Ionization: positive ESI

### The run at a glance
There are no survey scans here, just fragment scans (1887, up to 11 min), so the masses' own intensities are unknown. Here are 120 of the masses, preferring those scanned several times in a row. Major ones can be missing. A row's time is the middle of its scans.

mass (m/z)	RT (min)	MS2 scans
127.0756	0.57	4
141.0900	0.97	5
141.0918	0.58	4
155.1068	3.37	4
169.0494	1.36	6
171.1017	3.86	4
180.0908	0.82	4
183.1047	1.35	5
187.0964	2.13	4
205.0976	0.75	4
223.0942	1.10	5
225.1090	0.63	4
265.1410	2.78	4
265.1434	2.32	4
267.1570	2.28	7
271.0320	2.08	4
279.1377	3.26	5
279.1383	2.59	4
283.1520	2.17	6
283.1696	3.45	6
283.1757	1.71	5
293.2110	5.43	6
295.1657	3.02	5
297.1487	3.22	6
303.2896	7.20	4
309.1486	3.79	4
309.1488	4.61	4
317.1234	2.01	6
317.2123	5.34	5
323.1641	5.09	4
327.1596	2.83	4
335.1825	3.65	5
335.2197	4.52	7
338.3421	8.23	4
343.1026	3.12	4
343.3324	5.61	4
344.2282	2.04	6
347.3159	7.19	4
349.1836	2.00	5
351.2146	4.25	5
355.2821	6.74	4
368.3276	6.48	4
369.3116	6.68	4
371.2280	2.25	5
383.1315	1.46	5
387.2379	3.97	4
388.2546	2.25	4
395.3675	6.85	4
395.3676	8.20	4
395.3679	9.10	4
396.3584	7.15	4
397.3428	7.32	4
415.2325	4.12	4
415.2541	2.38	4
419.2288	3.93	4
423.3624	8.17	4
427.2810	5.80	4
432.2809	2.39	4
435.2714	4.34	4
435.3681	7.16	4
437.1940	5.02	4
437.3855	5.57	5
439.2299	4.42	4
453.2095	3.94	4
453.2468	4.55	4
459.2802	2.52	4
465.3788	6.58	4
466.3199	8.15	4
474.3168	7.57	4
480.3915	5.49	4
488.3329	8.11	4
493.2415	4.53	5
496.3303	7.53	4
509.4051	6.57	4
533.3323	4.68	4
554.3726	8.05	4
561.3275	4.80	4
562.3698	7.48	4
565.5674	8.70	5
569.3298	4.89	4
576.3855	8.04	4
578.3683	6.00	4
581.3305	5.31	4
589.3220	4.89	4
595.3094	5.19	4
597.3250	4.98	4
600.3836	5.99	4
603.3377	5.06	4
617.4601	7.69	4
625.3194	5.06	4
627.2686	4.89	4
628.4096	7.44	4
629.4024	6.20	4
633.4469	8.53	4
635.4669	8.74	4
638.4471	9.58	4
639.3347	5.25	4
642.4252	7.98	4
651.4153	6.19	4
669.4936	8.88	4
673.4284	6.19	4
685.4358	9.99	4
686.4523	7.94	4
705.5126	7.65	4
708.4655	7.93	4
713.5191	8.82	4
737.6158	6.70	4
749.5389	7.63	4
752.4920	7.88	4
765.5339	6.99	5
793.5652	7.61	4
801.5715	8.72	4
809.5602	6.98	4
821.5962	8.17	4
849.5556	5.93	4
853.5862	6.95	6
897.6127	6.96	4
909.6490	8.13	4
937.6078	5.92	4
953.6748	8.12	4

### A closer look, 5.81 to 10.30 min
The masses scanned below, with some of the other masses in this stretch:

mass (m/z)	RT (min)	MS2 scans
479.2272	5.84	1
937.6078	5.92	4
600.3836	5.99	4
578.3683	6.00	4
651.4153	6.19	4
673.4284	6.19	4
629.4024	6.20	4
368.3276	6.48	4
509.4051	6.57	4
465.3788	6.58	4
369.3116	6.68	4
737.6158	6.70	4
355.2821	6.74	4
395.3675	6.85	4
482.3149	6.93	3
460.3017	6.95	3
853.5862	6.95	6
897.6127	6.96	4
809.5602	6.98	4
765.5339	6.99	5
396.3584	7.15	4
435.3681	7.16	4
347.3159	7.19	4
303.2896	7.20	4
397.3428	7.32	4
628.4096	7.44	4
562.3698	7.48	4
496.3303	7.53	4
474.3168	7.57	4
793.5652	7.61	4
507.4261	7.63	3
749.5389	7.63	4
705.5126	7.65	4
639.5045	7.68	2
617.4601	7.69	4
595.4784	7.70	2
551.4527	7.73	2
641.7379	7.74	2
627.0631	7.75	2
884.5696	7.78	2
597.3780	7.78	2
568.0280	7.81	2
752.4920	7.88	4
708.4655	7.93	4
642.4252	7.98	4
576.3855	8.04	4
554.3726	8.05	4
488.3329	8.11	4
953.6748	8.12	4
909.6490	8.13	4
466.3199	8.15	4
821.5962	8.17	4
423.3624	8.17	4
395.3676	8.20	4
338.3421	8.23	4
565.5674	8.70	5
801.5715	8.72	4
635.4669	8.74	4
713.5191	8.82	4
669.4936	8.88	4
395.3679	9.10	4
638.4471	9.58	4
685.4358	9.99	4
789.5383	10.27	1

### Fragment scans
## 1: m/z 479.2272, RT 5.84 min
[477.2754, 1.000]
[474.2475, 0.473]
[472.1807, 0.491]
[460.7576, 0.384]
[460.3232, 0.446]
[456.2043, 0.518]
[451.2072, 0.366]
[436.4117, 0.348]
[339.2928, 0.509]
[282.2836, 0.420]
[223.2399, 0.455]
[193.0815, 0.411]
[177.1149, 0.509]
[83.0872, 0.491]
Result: No confident match or formula.

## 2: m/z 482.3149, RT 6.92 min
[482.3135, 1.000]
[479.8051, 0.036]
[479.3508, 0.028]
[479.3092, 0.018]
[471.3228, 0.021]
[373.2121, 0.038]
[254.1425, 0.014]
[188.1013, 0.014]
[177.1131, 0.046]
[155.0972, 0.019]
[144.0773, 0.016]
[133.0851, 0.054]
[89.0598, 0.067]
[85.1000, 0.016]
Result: Fragments with one fitting formula: 89.0598 C4H9O2+. Often a marker: 89.0598 (polyethylene glycol unit); isomers are possible.

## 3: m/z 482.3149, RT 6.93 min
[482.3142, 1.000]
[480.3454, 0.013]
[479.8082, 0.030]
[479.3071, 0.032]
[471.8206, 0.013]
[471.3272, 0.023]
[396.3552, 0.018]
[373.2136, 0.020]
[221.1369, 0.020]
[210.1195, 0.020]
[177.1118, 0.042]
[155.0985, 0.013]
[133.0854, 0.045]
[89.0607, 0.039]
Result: Unknown.

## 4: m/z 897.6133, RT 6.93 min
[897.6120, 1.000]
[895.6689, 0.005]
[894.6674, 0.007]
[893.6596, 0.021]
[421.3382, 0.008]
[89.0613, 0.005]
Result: Tentative composition C44H90NaO16+. This ion alone may not settle the call.

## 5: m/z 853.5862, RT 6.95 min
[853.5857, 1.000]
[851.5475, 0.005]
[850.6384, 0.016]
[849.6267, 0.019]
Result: Tentative composition C42H86NaO15+. This ion alone may not settle the call.

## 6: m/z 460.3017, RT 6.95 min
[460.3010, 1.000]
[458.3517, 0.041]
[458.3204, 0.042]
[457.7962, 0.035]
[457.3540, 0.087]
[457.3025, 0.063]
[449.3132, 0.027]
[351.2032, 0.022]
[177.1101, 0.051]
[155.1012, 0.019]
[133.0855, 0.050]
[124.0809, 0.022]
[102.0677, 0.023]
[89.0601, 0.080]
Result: Fragments with one fitting formula: 89.0601 C4H9O2+. Often a marker: 89.0601 (polyethylene glycol unit); isomers are possible.

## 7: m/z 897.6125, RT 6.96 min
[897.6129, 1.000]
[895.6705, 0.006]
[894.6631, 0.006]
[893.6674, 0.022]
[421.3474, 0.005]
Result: Tentative composition C44H90NaO16+. This ion alone may not settle the call.

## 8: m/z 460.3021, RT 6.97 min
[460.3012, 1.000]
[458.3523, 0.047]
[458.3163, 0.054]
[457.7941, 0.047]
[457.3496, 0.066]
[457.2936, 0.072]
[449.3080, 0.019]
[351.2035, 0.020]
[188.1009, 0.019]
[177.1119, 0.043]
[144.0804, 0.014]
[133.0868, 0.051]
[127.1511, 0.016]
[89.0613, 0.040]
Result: Fragments with one fitting formula: 144.0804 C10H10N+.

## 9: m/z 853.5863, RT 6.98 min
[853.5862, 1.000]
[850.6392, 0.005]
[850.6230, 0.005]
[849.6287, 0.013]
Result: Tentative composition C42H86NaO15+. This ion alone may not settle the call.

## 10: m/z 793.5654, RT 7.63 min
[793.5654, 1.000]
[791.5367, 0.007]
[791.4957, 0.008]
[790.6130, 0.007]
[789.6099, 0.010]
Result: Tentative composition C40H82NaO13+. This ion alone may not settle the call.

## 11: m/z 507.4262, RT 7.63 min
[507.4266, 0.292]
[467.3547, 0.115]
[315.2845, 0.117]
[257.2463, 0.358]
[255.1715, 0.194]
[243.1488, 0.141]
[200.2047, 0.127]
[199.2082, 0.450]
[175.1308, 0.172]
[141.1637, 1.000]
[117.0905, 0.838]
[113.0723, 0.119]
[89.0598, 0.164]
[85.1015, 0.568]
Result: Ion C28H59O7+, likely [M+H]+ of C28H58O7; structure open. Likely class: Organooxygen compounds. A better scan would help confirm this.
Peak formulas, by exact mass: m/z 85.1015 C6H13+ | m/z 117.0905 C6H13O2+ | m/z 141.1637 C10H21+ | m/z 257.2463 C16H33O2+ | m/z 507.4266 C28H59O7+ (precursor)

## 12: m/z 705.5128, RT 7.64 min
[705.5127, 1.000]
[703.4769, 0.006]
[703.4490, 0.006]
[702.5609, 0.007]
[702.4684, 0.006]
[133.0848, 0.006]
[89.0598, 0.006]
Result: Tentative composition C36H74NaO11+. This ion alone may not settle the call.

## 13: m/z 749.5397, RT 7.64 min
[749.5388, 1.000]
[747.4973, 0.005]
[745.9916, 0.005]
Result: Tentative composition C38H78NaO12+. This ion alone may not settle the call.

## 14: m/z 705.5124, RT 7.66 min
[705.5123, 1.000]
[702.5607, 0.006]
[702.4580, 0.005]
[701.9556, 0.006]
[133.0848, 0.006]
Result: Tentative composition C36H74NaO11+. This ion alone may not settle the call.

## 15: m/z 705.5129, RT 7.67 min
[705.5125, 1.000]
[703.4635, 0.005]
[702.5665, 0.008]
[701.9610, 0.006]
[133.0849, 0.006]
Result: Tentative composition C36H74NaO11+. This ion alone may not settle the call.

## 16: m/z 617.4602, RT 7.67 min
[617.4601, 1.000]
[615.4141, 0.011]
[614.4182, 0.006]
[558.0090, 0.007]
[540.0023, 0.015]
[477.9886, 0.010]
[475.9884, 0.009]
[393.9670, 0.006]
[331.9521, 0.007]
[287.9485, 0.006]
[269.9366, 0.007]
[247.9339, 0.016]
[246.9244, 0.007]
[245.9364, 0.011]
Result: Tentative composition C32H66NaO9+. This ion alone may not settle the call.

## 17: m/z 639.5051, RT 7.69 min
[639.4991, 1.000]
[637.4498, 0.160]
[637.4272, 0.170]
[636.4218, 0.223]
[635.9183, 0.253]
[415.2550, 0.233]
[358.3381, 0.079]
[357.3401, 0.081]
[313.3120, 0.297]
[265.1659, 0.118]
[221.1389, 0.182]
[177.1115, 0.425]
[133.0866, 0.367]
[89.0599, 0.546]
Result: Fragments with one fitting formula: 133.0866 C6H13O3+, 89.0599 C4H9O2+. Often a marker: 133.0866 (polyethylene glycol unit), 89.0599 (polyethylene glycol unit); isomers are possible.

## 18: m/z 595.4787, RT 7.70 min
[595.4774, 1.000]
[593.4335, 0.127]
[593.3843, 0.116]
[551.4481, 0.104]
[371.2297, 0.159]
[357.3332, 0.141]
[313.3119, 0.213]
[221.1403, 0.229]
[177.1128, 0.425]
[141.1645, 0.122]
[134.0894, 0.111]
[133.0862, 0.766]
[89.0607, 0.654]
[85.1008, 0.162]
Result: Ion C32H67O9+, likely [M+H]+ of C32H66O9; structure open. A better scan would help confirm this.
Peak formulas, by exact mass: m/z 85.1008 C6H13+ | m/z 141.1645 C10H21+ | m/z 595.4774 C32H67O9+ (precursor)
Ranked candidates for C32H66O9 [M+H]+: CCCCCCCCCCCCCCCCOCCOCCOCCOCCOCCOCCOCCOCCO: 0.31 | CC(C)(C)OCCCCCCCCCCCCCCOCCOCCOCCOCCOCCOCCOCCO: 0.04 | none of these: 0.65

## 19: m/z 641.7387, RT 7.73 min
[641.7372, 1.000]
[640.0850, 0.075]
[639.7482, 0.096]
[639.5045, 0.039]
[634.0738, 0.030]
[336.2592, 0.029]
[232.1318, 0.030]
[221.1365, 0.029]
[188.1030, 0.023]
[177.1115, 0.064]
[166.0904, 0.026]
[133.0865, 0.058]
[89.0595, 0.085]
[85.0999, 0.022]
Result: Fragments with one fitting formula: 133.0865 C6H13O3+, 89.0595 C4H9O2+. Often a marker: 133.0865 (polyethylene glycol unit), 89.0595 (polyethylene glycol unit); isomers are possible.

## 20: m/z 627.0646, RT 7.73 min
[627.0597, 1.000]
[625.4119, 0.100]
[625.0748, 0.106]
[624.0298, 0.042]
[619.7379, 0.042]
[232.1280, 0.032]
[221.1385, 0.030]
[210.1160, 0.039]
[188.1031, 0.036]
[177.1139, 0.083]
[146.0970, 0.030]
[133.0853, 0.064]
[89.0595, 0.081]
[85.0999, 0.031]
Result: Fragments with one fitting formula: 146.0970 C10H12N+, 89.0595 C4H9O2+. Often a marker: 89.0595 (polyethylene glycol unit); isomers are possible.

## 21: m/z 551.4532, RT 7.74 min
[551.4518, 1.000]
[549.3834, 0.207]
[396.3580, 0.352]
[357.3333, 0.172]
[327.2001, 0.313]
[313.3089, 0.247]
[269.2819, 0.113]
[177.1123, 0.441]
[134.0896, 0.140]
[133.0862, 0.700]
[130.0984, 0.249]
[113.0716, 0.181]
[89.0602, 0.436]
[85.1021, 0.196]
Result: Ion C30H63O8+, likely [M+H]+ of C30H62O8; structure open. A better scan would help confirm this.
Peak formulas, by exact mass: m/z 85.1021 C6H13+ | m/z 313.3089 C20H41O2+ | m/z 327.2001 C14H31O8+ | m/z 551.4518 C30H63O8+ (precursor)
Ranked candidates for C30H62O8 [M+H]+: CCCCCCCCCCCCCCCCOCCOCCOCCOCCOCCOCCOCCO: 0.28 | none of these: 0.72

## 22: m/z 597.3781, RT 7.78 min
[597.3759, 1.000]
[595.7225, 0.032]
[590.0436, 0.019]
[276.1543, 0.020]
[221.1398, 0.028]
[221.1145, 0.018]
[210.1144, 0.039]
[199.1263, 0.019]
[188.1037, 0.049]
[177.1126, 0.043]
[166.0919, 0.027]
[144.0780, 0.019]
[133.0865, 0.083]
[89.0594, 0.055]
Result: Fragments with one fitting formula: 133.0865 C6H13O3+, 89.0594 C4H9O2+. Often a marker: 133.0865 (polyethylene glycol unit), 89.0594 (polyethylene glycol unit); isomers are possible.

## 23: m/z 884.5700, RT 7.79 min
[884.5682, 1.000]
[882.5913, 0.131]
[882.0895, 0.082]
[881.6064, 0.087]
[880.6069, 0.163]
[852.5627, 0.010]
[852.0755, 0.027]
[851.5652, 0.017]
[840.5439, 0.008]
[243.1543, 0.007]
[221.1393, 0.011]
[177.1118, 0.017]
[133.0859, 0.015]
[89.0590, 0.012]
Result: Fragments with one fitting formula: 133.0859 C6H13O3+, 89.0590 C4H9O2+.

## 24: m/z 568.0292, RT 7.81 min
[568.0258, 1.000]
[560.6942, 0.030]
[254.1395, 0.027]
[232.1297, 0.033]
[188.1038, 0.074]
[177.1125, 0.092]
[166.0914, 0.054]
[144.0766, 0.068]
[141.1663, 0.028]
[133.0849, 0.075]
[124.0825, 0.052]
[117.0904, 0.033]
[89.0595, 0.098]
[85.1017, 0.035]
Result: Fragments with one fitting formula: 144.0766 C5H10N3O2+, 89.0595 C4H9O2+, 85.1017 C6H13+. Often a marker: 89.0595 (polyethylene glycol unit); isomers are possible.

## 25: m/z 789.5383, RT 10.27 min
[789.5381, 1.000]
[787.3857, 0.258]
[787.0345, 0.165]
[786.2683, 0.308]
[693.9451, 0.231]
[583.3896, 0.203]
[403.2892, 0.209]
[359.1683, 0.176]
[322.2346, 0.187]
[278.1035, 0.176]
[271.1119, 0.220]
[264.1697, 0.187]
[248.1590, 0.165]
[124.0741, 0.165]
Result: Tentative composition C41H78N2O10P+.

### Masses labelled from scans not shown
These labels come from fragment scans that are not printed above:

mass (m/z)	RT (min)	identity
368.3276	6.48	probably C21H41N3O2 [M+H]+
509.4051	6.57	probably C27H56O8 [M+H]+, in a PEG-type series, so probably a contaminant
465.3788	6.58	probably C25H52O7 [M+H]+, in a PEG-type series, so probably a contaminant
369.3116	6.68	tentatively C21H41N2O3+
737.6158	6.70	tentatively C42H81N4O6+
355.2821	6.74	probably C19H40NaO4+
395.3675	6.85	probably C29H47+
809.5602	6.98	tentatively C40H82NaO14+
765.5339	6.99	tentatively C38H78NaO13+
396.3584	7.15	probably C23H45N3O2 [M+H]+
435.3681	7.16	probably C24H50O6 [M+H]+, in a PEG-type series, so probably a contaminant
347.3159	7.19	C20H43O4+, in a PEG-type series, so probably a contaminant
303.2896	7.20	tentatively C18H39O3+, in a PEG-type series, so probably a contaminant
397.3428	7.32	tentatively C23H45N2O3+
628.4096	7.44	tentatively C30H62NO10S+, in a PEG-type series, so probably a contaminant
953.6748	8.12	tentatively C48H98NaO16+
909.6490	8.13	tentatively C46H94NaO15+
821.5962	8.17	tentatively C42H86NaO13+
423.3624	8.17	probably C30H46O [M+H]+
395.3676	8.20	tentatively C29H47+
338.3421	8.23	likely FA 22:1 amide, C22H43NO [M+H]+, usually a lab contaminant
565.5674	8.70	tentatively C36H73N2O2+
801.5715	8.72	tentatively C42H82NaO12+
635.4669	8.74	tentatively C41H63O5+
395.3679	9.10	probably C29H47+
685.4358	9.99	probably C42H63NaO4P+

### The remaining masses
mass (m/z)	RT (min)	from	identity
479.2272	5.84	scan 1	unassigned
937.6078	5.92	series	likely an ethoxylated polymer, one of a series with steps of C2H4O
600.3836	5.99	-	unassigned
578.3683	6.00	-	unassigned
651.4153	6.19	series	likely an ethoxylated polymer, one of a series with steps of C2H4O
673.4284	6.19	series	likely an ethoxylated polymer, one of a series with steps of C2H4O
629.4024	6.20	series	likely an ethoxylated polymer, one of a series with steps of C2H4O
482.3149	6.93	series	likely an ethoxylated polymer, one of a series with steps of C2H4O
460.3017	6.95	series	likely an ethoxylated polymer, one of a series with steps of C2H4O
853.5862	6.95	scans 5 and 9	tentatively C42H86NaO15+
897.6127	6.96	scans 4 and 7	tentatively C44H90NaO16+
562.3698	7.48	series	likely an ethoxylated polymer, one of a series with steps of C2H4O
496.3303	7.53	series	likely an ethoxylated polymer, one of a series with steps of C2H4O
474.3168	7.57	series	likely an ethoxylated polymer, one of a series with steps of C2H4O
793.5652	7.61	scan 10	tentatively C40H82NaO13+
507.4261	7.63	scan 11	probably C28H58O7 [M+H]+, in a PEG-type series, so probably a contaminant
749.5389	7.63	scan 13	tentatively C38H78NaO12+
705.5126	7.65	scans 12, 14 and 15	tentatively C36H74NaO11+
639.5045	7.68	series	likely an ethoxylated polymer, one of a series with steps of C2H4O
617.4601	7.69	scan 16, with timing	probably [M+Na]+ of the molecule that gives 595.4784 (C32H66O9), in a PEG-type series, so probably a contaminant
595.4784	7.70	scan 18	probably C32H66O9 [M+H]+, in a PEG-type series, so probably a contaminant
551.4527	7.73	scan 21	probably C30H62O8 [M+H]+, in a PEG-type series, so probably a contaminant
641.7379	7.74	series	likely an ethoxylated polymer, one of a series with steps of C2H4O
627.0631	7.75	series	likely an ethoxylated polymer, one of a series with steps of C2H4O
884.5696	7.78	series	likely an ethoxylated polymer, one of a series with steps of C2H4O
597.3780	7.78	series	likely an ethoxylated polymer, one of a series with steps of C2H4O
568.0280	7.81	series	likely an ethoxylated polymer, one of a series with steps of C2H4O
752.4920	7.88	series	likely an ethoxylated polymer, one of a series with steps of C2H4O
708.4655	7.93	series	likely an ethoxylated polymer, one of a series with steps of C2H4O
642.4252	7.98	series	likely an ethoxylated polymer, one of a series with steps of C2H4O
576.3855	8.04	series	likely an ethoxylated polymer, one of a series with steps of C2H4O
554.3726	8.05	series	likely an ethoxylated polymer, one of a series with steps of C2H4O
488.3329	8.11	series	likely an ethoxylated polymer, one of a series with steps of C2H4O
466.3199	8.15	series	likely an ethoxylated polymer, one of a series with steps of C2H4O
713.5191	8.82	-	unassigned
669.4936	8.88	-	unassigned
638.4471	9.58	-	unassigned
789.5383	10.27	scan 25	tentatively C41H78N2O10P+

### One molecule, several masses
- At 7.70 min, 2 masses probably come from one molecule, C32H66O9, in a PEG-type series, so probably a contaminant: 595.4784 [M+H]+ and 617.4601 [M+Na]+.